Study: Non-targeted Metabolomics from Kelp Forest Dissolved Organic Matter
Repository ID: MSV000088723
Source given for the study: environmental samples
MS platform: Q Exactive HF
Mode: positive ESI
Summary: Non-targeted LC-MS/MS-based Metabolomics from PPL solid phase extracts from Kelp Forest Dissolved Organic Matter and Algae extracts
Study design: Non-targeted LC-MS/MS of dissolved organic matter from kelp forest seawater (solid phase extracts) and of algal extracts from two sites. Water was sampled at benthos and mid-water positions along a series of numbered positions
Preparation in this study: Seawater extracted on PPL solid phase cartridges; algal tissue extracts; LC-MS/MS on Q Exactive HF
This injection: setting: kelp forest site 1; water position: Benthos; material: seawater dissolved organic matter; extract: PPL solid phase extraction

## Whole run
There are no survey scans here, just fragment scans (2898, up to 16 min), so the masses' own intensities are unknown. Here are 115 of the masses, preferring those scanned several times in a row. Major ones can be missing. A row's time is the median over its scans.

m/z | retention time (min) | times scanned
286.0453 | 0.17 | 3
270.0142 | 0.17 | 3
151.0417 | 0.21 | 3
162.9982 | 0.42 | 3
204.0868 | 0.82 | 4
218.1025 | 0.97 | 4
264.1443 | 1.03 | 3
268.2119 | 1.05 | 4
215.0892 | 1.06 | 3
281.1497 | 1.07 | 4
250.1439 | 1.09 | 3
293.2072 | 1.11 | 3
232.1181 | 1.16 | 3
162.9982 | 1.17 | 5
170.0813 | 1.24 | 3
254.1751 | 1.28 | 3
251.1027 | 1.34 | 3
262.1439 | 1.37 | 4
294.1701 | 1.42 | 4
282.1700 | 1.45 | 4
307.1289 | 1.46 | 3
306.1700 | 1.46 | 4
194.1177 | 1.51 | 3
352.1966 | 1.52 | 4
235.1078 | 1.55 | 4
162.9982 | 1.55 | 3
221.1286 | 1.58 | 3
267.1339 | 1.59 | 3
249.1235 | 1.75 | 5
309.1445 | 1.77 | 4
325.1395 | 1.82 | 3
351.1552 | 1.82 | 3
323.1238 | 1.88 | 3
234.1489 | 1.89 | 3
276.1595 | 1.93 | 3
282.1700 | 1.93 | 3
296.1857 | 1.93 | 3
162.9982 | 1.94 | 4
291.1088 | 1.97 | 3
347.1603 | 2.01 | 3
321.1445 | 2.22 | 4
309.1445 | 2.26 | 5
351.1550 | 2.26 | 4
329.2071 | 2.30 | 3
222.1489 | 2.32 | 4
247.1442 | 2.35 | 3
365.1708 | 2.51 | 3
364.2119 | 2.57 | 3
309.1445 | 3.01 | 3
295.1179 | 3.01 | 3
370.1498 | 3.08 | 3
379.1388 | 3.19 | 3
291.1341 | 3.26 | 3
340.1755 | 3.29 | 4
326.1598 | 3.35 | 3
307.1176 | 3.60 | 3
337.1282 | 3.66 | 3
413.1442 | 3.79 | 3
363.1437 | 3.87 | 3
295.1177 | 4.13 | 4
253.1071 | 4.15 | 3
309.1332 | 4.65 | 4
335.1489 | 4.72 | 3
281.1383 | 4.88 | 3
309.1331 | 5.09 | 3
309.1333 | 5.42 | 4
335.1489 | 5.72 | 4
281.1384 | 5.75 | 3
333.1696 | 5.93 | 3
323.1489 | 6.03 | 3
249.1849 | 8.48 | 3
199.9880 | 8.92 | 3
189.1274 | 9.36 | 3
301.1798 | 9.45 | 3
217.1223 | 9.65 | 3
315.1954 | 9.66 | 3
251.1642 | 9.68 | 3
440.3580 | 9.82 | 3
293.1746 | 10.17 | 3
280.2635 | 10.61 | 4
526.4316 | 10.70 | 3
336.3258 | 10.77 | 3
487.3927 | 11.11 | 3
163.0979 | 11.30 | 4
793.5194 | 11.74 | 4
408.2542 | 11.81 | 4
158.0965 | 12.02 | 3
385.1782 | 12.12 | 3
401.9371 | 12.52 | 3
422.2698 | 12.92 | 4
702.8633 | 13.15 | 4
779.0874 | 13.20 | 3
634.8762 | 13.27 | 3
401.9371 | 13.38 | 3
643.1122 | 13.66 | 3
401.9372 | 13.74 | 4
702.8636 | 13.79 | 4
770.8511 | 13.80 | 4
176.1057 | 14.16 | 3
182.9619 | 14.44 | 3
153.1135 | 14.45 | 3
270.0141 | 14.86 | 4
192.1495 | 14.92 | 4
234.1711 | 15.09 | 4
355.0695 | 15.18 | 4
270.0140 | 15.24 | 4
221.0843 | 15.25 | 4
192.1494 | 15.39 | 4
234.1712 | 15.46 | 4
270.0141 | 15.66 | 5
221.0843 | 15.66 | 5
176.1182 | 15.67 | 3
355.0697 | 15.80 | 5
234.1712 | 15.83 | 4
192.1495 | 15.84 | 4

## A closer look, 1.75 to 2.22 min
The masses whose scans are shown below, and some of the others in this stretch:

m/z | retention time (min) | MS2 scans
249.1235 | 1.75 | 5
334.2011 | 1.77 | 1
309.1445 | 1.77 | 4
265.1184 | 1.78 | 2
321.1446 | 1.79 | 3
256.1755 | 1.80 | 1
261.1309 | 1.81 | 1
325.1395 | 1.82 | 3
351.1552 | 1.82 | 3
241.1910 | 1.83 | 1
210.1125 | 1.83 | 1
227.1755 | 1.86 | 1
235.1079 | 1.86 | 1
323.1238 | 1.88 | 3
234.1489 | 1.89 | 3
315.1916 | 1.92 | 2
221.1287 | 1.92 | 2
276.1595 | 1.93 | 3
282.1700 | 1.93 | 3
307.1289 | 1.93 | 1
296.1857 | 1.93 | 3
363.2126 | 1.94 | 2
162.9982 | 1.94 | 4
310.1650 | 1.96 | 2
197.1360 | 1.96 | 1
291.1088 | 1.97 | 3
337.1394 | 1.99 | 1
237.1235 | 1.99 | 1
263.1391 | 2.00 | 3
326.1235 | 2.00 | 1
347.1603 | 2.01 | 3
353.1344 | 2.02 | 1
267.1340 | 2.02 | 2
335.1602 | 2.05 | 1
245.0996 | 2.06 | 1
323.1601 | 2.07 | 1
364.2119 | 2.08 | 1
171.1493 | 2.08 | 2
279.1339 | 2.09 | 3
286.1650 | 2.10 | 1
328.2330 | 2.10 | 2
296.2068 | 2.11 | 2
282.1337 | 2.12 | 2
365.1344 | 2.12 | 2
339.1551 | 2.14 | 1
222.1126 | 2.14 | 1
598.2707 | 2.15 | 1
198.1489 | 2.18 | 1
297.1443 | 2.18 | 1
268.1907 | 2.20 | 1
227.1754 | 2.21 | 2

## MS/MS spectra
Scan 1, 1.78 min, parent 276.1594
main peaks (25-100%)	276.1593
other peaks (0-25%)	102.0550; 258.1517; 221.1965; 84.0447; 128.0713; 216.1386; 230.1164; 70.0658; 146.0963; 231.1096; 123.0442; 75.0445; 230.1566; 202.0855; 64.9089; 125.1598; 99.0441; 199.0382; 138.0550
Ion formula C16H22NO3+; adduct and structure open.
Peaks:
276.1593 precursor
216.1386 C14H18NO+ (C2H4O2 lost)
146.0963 C10H12N+ (C6H10O3 lost)
138.0550 C7H8NO2+ (C9H14O lost)
128.0713 C6H10NO2+ (C10H12O lost)
123.0442 C7H7O2+ (C9H15NO lost)
102.0550 C4H8NO2+ (C12H14O lost)
99.0441 C5H7O2+ (C11H15NO lost)
84.0447 C4H6NO+ (C12H16O2 lost)
75.0445 C3H7O2+
70.0658 C4H8N+
Candidates for C16H21NO3 [M+H]+, with the chance of each:
0.17 Annotine, CC12CC34C5CCCN3CC=CC4(O)C1CC5OC2=O
0.83 none of these

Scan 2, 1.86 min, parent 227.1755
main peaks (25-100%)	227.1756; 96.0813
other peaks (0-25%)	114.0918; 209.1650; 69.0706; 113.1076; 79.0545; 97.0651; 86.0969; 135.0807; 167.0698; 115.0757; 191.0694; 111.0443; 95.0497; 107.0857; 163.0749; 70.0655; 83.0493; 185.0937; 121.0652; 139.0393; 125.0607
Ion formula C12H23N2O2+; adduct and structure open.
Peaks:
227.1756 precursor
209.1650 C12H21N2O+ (H2O lost)
135.0807 C9H11O+
125.0607 C7H9O2+ (C5H14N2 lost)
121.0652 C8H9O+
115.0757 C6H11O2+ (C6H12N2 lost)
114.0918 C6H12NO+ (C6H11NO lost)
113.1076 C6H13N2+ (C6H10O2 lost)
111.0443 C6H7O2+ (C6H16N2 lost)
107.0857 C8H11+ (C4H12N2O2 lost)
97.0651 C6H9O+ (C6H14N2O lost)
96.0813 C6H10N+ (C6H13NO2 lost)
95.0497 C6H7O+ (C6H16N2O lost)
86.0969 C5H12N+ (C7H11NO2 lost)
83.0493 C5H7O+ (C7H16N2O lost)
79.0545 C6H7+ (C6H16N2O2 lost)
70.0655 C4H8N+ (C8H15NO2 lost)
69.0706 C5H9+ (C7H14N2O2 lost)

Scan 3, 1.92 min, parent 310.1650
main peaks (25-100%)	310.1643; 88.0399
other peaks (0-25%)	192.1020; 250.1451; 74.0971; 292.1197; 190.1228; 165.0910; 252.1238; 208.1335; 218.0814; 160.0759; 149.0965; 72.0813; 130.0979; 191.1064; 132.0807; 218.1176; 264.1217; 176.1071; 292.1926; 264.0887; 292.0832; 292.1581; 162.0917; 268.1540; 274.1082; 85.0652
Ion formula C16H24NO5+; adduct and structure open.
Peaks:
310.1643 precursor
252.1238 C13H18NO4+ (C3H6O lost)
250.1451 C14H20NO3+ (C2H4O2 lost)
218.1176 C13H16NO2+ (C3H8O3 lost)
208.1335 C12H18NO2+ (C4H6O3 lost)
192.1020 C11H14NO2+ (C5H10O3 lost)
191.1064 C12H15O2+ (C4H9NO3 lost)
190.1228 C12H16NO+ (C4H8O4 lost)
176.1071 C11H14NO+ (C5H10O4 lost)
165.0910 C10H13O2+ (C6H11NO3 lost)
162.0917 C10H12NO+ (C6H12O4 lost)
160.0759 C10H10NO+ (C6H14O4 lost)
149.0965 C10H13O+ (C6H11NO4 lost)
132.0807 C9H10N+ (C7H14O5 lost)
88.0399 C3H6NO2+
85.0652 C5H9O+
74.0971 C4H12N+
72.0813 C4H10N+

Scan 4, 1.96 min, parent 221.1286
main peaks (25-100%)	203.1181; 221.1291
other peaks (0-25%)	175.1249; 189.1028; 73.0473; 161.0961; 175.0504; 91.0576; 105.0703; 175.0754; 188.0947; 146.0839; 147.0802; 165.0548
Ion formula C12H17N2O2+; adduct and structure open.
Peaks:
221.1291 precursor
203.1181 C12H15N2O+ (H2O lost)
189.1028 C11H13N2O+ (CH4O lost)
175.0754 C11H11O2+ (CH6N2 lost)
161.0961 C11H13O+ (CH4N2O lost)
147.0802 C10H11O+ (C2H6N2O lost)
105.0703 C8H9+ (C4H8N2O2 lost)

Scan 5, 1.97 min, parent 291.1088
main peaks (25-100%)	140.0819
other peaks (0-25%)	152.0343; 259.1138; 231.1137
Tentative composition C13H15N4O4+.
Peaks:
152.0343 C7H6NO3+ (C6H9N3O lost)
140.0819 C6H10N3O+ (C7H5NO3 lost)

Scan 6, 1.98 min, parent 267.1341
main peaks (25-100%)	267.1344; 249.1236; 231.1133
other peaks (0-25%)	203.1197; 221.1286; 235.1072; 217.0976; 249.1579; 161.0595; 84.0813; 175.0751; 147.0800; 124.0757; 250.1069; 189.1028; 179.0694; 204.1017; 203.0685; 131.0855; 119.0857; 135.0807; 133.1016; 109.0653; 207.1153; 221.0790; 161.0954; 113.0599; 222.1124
C13H19N2O4+; most likely C13H18N2O4 as [M+H]+. No structure assigned.
Peaks:
267.1344 precursor
249.1236 C13H17N2O3+ (H2O lost)
231.1133 C13H15N2O2+ (2 H2O lost)
222.1124 C12H16NO3+ (CH3NO lost)
221.1286 C12H17N2O2+ (CH2O2 lost)
217.0976 C12H13N2O2+
204.1017 C12H14NO2+ (CH5NO2 lost)
189.1028 C11H13N2O+ (C2H6O3 lost)
175.0751 C11H11O2+ (C2H8N2O2 lost)
161.0595 C10H9O2+ (C3H10N2O2 lost)
147.0800 C10H11O+ (C3H8N2O3 lost)
135.0807 C9H11O+ (C4H8N2O3 lost)
133.1016 C10H13+ (C3H6N2O4 lost)
131.0855 C10H11+ (C3H8N2O4 lost)
124.0757 C7H10NO+ (C6H9NO3 lost)
119.0857 C9H11+ (C4H8N2O4 lost)
113.0599 C6H9O2+ (C7H10N2O2 lost)
109.0653 C7H9O+ (C6H10N2O3 lost)
84.0813 C5H10N+ (C8H9NO4 lost)

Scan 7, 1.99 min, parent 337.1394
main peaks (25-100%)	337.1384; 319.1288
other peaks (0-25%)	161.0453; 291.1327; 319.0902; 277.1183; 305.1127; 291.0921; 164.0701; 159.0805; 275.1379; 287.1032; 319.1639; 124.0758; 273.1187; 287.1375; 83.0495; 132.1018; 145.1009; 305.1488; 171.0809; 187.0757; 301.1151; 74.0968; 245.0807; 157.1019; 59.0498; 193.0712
C16H21N2O6+; most likely C16H20N2O6 as [M+H]+. No structure assigned.
Peaks:
337.1384 precursor
319.1288 C16H19N2O5+ (H2O lost)
287.1032 C15H15N2O4+
277.1183 C14H17N2O4+ (C2H4O2 lost)
245.0807 C14H13O4+ (C2H8N2O2 lost)
193.0712 C7H13O6+ (C9H8N2 lost)
187.0757 C12H11O2+ (C4H10N2O4 lost)
171.0809 C12H11O+ (C4H10N2O5 lost)
164.0701 C9H10NO2+ (C7H11NO4 lost)
161.0453 C6H9O5+ (C10H12N2O lost)
159.0805 C11H11O+ (C5H10N2O5 lost)
157.1019 C12H13+ (C4H8N2O6 lost)
145.1009 C11H13+ (C5H8N2O6 lost)
132.1018 C6H14NO2+
124.0758 C7H10NO+
83.0495 C5H7O+
74.0968 C4H12N+
59.0498 C3H7O+

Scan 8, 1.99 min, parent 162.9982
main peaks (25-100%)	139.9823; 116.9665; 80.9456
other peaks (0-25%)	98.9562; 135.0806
Likely inorganic or metal-containing ion. This scan alone may not settle the call.

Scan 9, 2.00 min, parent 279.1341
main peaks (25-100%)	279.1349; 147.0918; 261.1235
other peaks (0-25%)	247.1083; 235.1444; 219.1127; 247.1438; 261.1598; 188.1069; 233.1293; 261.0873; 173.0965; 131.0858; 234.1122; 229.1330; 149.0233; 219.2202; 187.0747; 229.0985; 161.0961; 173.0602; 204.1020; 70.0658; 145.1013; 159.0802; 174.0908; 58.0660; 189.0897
Ion formula C14H19N2O4+; adduct and structure open.
Peaks:
279.1349 precursor
261.1235 C14H17N2O3+ (H2O lost)
247.1083 C13H15N2O3+ (CH4O lost)
235.1444 C13H19N2O2+ (CO2 lost)
234.1122 C13H16NO3+ (CH3NO lost)
233.1293 C13H17N2O2+ (CH2O2 lost)
229.0985 C13H13N2O2+
219.1127 C12H15N2O2+ (C2H4O2 lost)
204.1020 C12H14NO2+ (C2H5NO2 lost)
188.1069 C12H14NO+ (C2H5NO3 lost)
174.0908 C11H12NO+ (C3H7NO3 lost)
173.0965 C12H13O+ (C2H6N2O3 lost)
173.0602 C11H9O2+ (C3H10N2O2 lost)
161.0961 C11H13O+ (C3H6N2O3 lost)
159.0802 C11H11O+ (C3H8N2O3 lost)
149.0233 C8H5O3+ (C6H14N2O lost)
147.0918 C9H11N2+ (C5H8O4 lost)
145.1013 C11H13+ (C3H6N2O4 lost)
131.0858 C10H11+ (C4H8N2O4 lost)
70.0658 C4H8N+
58.0660 C3H8N+

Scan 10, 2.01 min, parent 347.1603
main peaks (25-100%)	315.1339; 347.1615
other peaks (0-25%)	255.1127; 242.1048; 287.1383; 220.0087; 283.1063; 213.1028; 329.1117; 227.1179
Tentatively COc1cc(-c2nc3c(n2O)C(=O)CC(C)(C)C3)cc(OC)c1OC or a related isomer (C18H22N2O5, [M+H]+).
Peaks:
347.1615 precursor
315.1339 C17H19N2O4+ (CH4O lost)
255.1127 C15H15N2O2+ (C3H8O3 lost)
227.1179 C14H15N2O+ (C4H8O4 lost)
213.1028 C13H13N2O+ (C5H10O4 lost)

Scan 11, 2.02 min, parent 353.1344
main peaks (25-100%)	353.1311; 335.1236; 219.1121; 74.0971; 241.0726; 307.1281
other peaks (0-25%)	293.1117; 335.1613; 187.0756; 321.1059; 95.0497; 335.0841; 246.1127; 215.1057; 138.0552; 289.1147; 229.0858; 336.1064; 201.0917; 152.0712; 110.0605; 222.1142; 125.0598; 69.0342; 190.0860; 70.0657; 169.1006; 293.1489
Tentative composition C16H21N2O7+. This scan alone may not settle the call.
Peaks:
353.1311 precursor
335.1236 C16H19N2O6+ (H2O lost)
246.1127 C14H16NO3+ (C2H5NO4 lost)
229.0858 C14H13O3+ (C2H8N2O4 lost)
201.0917 C13H13O2+ (C3H8N2O5 lost)
190.0860 C11H12NO2+ (C5H9NO5 lost)
187.0756 C12H11O2+ (C4H10N2O5 lost)
152.0712 C8H10NO2+
138.0552 C7H8NO2+
125.0598 C7H9O2+
110.0605 C6H8NO+
95.0497 C6H7O+
74.0971 C4H12N+
70.0657 C4H8N+
69.0342 C4H5O+

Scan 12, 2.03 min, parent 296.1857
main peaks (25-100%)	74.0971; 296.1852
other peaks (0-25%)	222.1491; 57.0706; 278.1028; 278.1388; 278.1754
Ion formula C16H26NO4+; adduct and structure open.
Peaks:
296.1852 precursor
278.1754 C16H24NO3+ (H2O lost)
222.1491 C13H20NO2+ (C3H6O2 lost)
74.0971 C4H12N+
57.0706 C4H9+

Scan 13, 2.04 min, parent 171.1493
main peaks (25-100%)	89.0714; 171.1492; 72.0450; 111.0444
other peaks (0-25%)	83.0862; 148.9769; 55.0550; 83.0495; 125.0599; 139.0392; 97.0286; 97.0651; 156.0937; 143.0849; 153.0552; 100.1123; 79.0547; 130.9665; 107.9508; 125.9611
[M+H]+ of C9H18N2O; best candidate, uncertain: 3-Cyclohexyl-1,1-dimethylurea, CN(C)C(=O)NC1CCCCC1.
Peaks:
171.1492 precursor
100.1123 C6H14N+ (C3H5NO lost)
97.0651 C6H9O+ (C3H10N2 lost)
89.0714 C3H9N2O+ (C6H10 lost)
83.0862 C6H11+ (C3H8N2O lost)
83.0495 C5H7O+ (C4H12N2 lost)
79.0547 C6H7+
72.0450 C3H6NO+ (C6H13N lost)
55.0550 C4H7+ (C5H12N2O lost)
Candidates for C9H18N2O [M+H]+, with the chance of each:
0.61 3-Cyclohexyl-1,1-dimethylurea, CN(C)C(=O)NC1CCCCC1
0.39 none of these

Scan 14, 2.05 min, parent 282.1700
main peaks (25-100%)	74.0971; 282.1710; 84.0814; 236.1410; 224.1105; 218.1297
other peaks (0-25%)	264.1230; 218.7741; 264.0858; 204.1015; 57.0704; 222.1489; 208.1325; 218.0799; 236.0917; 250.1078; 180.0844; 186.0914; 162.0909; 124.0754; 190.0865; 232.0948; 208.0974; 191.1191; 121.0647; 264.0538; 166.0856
Ion formula C15H24NO4+; adduct and structure open.
Peaks:
282.1710 precursor
236.1410 C14H20O3+•
222.1489 C13H20NO2+ (C2H4O2 lost)
218.1297 C14H18O2+•
208.0974 C11H14NO3+ (C4H10O lost)
204.1015 C12H14NO2+
186.0914 C12H12NO+
162.0909 C10H12NO+ (C5H12O3 lost)
124.0754 C7H10NO+ (C8H14O3 lost)
121.0647 C8H9O+ (C7H15NO3 lost)
84.0814 C5H10N+ (C10H14O4 lost)
74.0971 C4H12N+
57.0704 C4H9+

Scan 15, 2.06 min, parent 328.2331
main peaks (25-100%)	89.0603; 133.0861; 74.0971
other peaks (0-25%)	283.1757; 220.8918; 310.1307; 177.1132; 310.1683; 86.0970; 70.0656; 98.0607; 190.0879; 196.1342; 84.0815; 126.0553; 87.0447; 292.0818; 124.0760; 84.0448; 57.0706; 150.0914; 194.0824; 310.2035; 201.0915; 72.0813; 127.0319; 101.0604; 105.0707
Tentative composition C14H34NO7+.
Peaks:
283.1757 C12H27O7+ (C2H7N lost)
196.1342 C11H18NO2+
177.1132 C8H17O4+
150.0914 C9H12NO+
133.0861 C6H13O3+
105.0707 C8H9+
101.0604 C5H9O2+
89.0603 C4H9O2+
87.0447 C4H7O2+
57.0706 C4H9+

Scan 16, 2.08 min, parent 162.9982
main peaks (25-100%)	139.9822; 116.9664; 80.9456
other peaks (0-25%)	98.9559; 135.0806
Likely inorganic or metal-containing ion. This scan alone may not settle the call.

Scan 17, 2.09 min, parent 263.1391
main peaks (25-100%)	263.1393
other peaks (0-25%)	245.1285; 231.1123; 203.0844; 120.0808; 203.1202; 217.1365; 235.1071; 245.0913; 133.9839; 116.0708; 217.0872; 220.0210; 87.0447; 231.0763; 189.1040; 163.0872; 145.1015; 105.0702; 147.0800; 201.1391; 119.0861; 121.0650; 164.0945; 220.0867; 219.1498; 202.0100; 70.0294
Ion formula C14H19N2O3+; adduct and structure open.

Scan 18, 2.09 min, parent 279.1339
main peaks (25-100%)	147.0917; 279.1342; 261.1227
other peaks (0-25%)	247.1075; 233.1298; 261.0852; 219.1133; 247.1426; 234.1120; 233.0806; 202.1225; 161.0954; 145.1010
C14H19N2O4+; most likely C14H18N2O4 as [M+H]+. No structure assigned.
Peaks:
279.1342 precursor
247.1075 C13H15N2O3+ (CH4O lost)
233.1298 C13H17N2O2+ (CH2O2 lost)
233.0806 C13H13O4+ (CH6N2 lost)
219.1133 C12H15N2O2+ (C2H4O2 lost)
202.1225 C13H16NO+ (CH3NO3 lost)
147.0917 C9H11N2+ (C5H8O4 lost)
145.1010 C11H13+ (C3H6N2O4 lost)
Candidates for C14H18N2O4 [M+H]+, with the chance of each:
0.12 alpha-ribazole, Cc1cc2ncn(C3OC(CO)C(O)C3O)c2cc1C
0.88 none of these

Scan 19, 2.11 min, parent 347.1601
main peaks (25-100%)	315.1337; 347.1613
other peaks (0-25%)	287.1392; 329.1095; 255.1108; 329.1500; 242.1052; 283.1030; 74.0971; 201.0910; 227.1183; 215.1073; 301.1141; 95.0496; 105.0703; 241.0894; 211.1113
C18H23N2O5+; most likely C18H22N2O5 as [M+H]+. No structure assigned.

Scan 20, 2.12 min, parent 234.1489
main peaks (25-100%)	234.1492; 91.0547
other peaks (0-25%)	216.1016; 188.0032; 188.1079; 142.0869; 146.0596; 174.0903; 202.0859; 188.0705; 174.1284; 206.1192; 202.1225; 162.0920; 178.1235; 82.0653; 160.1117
Ion formula C14H20NO2+; adduct and structure open.
Peaks:
234.1492 precursor
202.1225 C13H16NO+ (CH4O lost)
188.1079 C12H14NO+ (C2H6O lost)
178.1235 C11H16NO+ (C3H4O lost)
174.1284 C12H16N+ (C2H4O2 lost)
162.0920 C10H12NO+ (C4H8O lost)
160.1117 C11H14N+ (C3H6O2 lost)
146.0596 C9H8NO+ (C5H12O lost)
142.0869 C7H12NO2+ (C7H8 lost)
91.0547 C7H7+ (C7H13NO2 lost)
82.0653 C5H8N+ (C9H12O2 lost)

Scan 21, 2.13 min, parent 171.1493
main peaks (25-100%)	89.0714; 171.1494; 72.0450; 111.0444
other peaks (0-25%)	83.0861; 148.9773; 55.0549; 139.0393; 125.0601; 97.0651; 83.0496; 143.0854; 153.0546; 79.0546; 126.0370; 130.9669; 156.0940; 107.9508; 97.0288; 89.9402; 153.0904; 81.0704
C9H19N2O+; most likely C9H18N2O as [M+H]+. No structure assigned. This scan alone may not settle the call.
Peaks:
171.1494 precursor
97.0651 C6H9O+ (C3H10N2 lost)
89.0714 C3H9N2O+ (C6H10 lost)
83.0861 C6H11+ (C3H8N2O lost)
83.0496 C5H7O+ (C4H12N2 lost)
81.0704 C6H9+ (C3H10N2O lost)
79.0546 C6H7+
72.0450 C3H6NO+ (C6H13N lost)
55.0549 C4H7+ (C5H12N2O lost)
Candidates for C9H18N2O [M+H]+, with the chance of each:
0.12 3-Cyclohexyl-1,1-dimethylurea, CN(C)C(=O)NC1CCCCC1
0.88 none of these

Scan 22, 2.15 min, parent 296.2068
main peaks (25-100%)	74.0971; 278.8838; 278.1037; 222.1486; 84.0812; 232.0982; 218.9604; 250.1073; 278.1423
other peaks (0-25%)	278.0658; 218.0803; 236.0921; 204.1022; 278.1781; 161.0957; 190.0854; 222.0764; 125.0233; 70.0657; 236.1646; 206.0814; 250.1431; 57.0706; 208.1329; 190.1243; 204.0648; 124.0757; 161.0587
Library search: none. No formula scored well. Small ions: 84.0812 C5H10N+, 70.0657 C4H8N+. Possible markers: 84.0812 (lysine or pipecolate immonium), 70.0657 (proline immonium).

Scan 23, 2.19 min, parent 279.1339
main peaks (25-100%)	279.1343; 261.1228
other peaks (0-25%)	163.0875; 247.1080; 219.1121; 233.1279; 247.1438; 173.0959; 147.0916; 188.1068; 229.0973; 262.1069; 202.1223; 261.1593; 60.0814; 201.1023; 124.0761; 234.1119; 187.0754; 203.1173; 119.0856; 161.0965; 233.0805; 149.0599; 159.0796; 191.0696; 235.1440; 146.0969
Tentative composition C14H19N2O4+.
Peaks:
279.1343 precursor
247.1080 C13H15N2O3+ (CH4O lost)
235.1440 C13H19N2O2+ (CO2 lost)
233.0805 C13H13O4+ (CH6N2 lost)
229.0973 C13H13N2O2+
202.1223 C13H16NO+ (CH3NO3 lost)
201.1023 C12H13N2O+ (C2H6O3 lost)
188.1068 C12H14NO+ (C2H5NO3 lost)
187.0754 C12H11O2+ (C2H8N2O2 lost)
173.0959 C12H13O+ (C2H6N2O3 lost)
163.0875 C9H11N2O+ (C5H8O3 lost)
161.0965 C11H13O+ (C3H6N2O3 lost)
149.0599 C9H9O2+ (C5H10N2O2 lost)
147.0916 C9H11N2+ (C5H8O4 lost)
146.0969 C10H12N+ (C4H7NO4 lost)
124.0761 C7H10NO+ (C7H9NO3 lost)
119.0856 C9H11+ (C5H8N2O4 lost)
60.0814 C3H10N+

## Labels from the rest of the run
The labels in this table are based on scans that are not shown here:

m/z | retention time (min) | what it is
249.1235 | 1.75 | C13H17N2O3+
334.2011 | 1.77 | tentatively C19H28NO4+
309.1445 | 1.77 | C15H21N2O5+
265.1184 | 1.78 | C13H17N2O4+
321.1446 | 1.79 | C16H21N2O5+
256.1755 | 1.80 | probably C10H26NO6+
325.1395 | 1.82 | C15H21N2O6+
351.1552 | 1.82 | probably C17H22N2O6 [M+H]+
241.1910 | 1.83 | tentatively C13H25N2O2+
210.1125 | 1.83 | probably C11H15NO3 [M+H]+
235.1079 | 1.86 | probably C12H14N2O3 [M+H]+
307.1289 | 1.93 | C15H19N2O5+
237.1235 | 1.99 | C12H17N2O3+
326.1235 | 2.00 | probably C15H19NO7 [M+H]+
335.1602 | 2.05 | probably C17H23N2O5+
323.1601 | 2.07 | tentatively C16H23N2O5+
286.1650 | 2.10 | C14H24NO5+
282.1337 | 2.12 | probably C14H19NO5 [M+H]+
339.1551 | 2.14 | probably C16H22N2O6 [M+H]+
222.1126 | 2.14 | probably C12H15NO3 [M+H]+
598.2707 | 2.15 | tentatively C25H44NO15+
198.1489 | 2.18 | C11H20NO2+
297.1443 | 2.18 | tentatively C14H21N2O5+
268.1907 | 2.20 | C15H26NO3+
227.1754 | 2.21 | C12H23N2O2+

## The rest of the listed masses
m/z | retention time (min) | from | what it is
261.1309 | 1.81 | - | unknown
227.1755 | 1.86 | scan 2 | C12H23N2O2+
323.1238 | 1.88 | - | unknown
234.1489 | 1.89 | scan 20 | C14H20NO2+
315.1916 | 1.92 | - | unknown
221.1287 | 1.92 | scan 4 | C12H17N2O2+
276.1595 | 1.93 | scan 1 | C16H22NO3+
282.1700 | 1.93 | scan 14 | C15H24NO4+
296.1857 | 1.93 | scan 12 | C16H26NO4+
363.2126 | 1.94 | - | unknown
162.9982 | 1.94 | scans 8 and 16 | probably an inorganic or metal-containing ion
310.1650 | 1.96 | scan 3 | C16H24NO5+
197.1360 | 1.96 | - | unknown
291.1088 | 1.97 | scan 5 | tentatively C13H15N4O4+
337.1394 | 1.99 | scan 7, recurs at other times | probably C16H20N2O6 [M+H]+ (perhaps background, or a peak's tail)
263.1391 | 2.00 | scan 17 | probably C14H19N2O3+
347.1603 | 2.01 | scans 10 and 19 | tentatively COc1cc(-c2nc3c(n2O)C(=O)CC(C)(C)C3)cc(OC)c1OC or an isomer, C18H22N2O5 [M+H]+
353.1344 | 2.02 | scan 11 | tentatively C16H21N2O7+
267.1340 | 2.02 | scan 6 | probably C13H18N2O4 [M+H]+
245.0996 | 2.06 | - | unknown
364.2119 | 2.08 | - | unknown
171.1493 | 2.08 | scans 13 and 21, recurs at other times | tentatively 3-Cyclohexyl-1,1-dimethylurea, C9H18N2O [M+H]+ (perhaps background, or a peak's tail)
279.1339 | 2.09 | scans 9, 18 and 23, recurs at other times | probably C14H18N2O4 [M+H]+ (perhaps background, or a peak's tail)
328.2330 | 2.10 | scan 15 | tentatively C14H34NO7+, in a PEG-type series, so probably a contaminant
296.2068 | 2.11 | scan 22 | unknown
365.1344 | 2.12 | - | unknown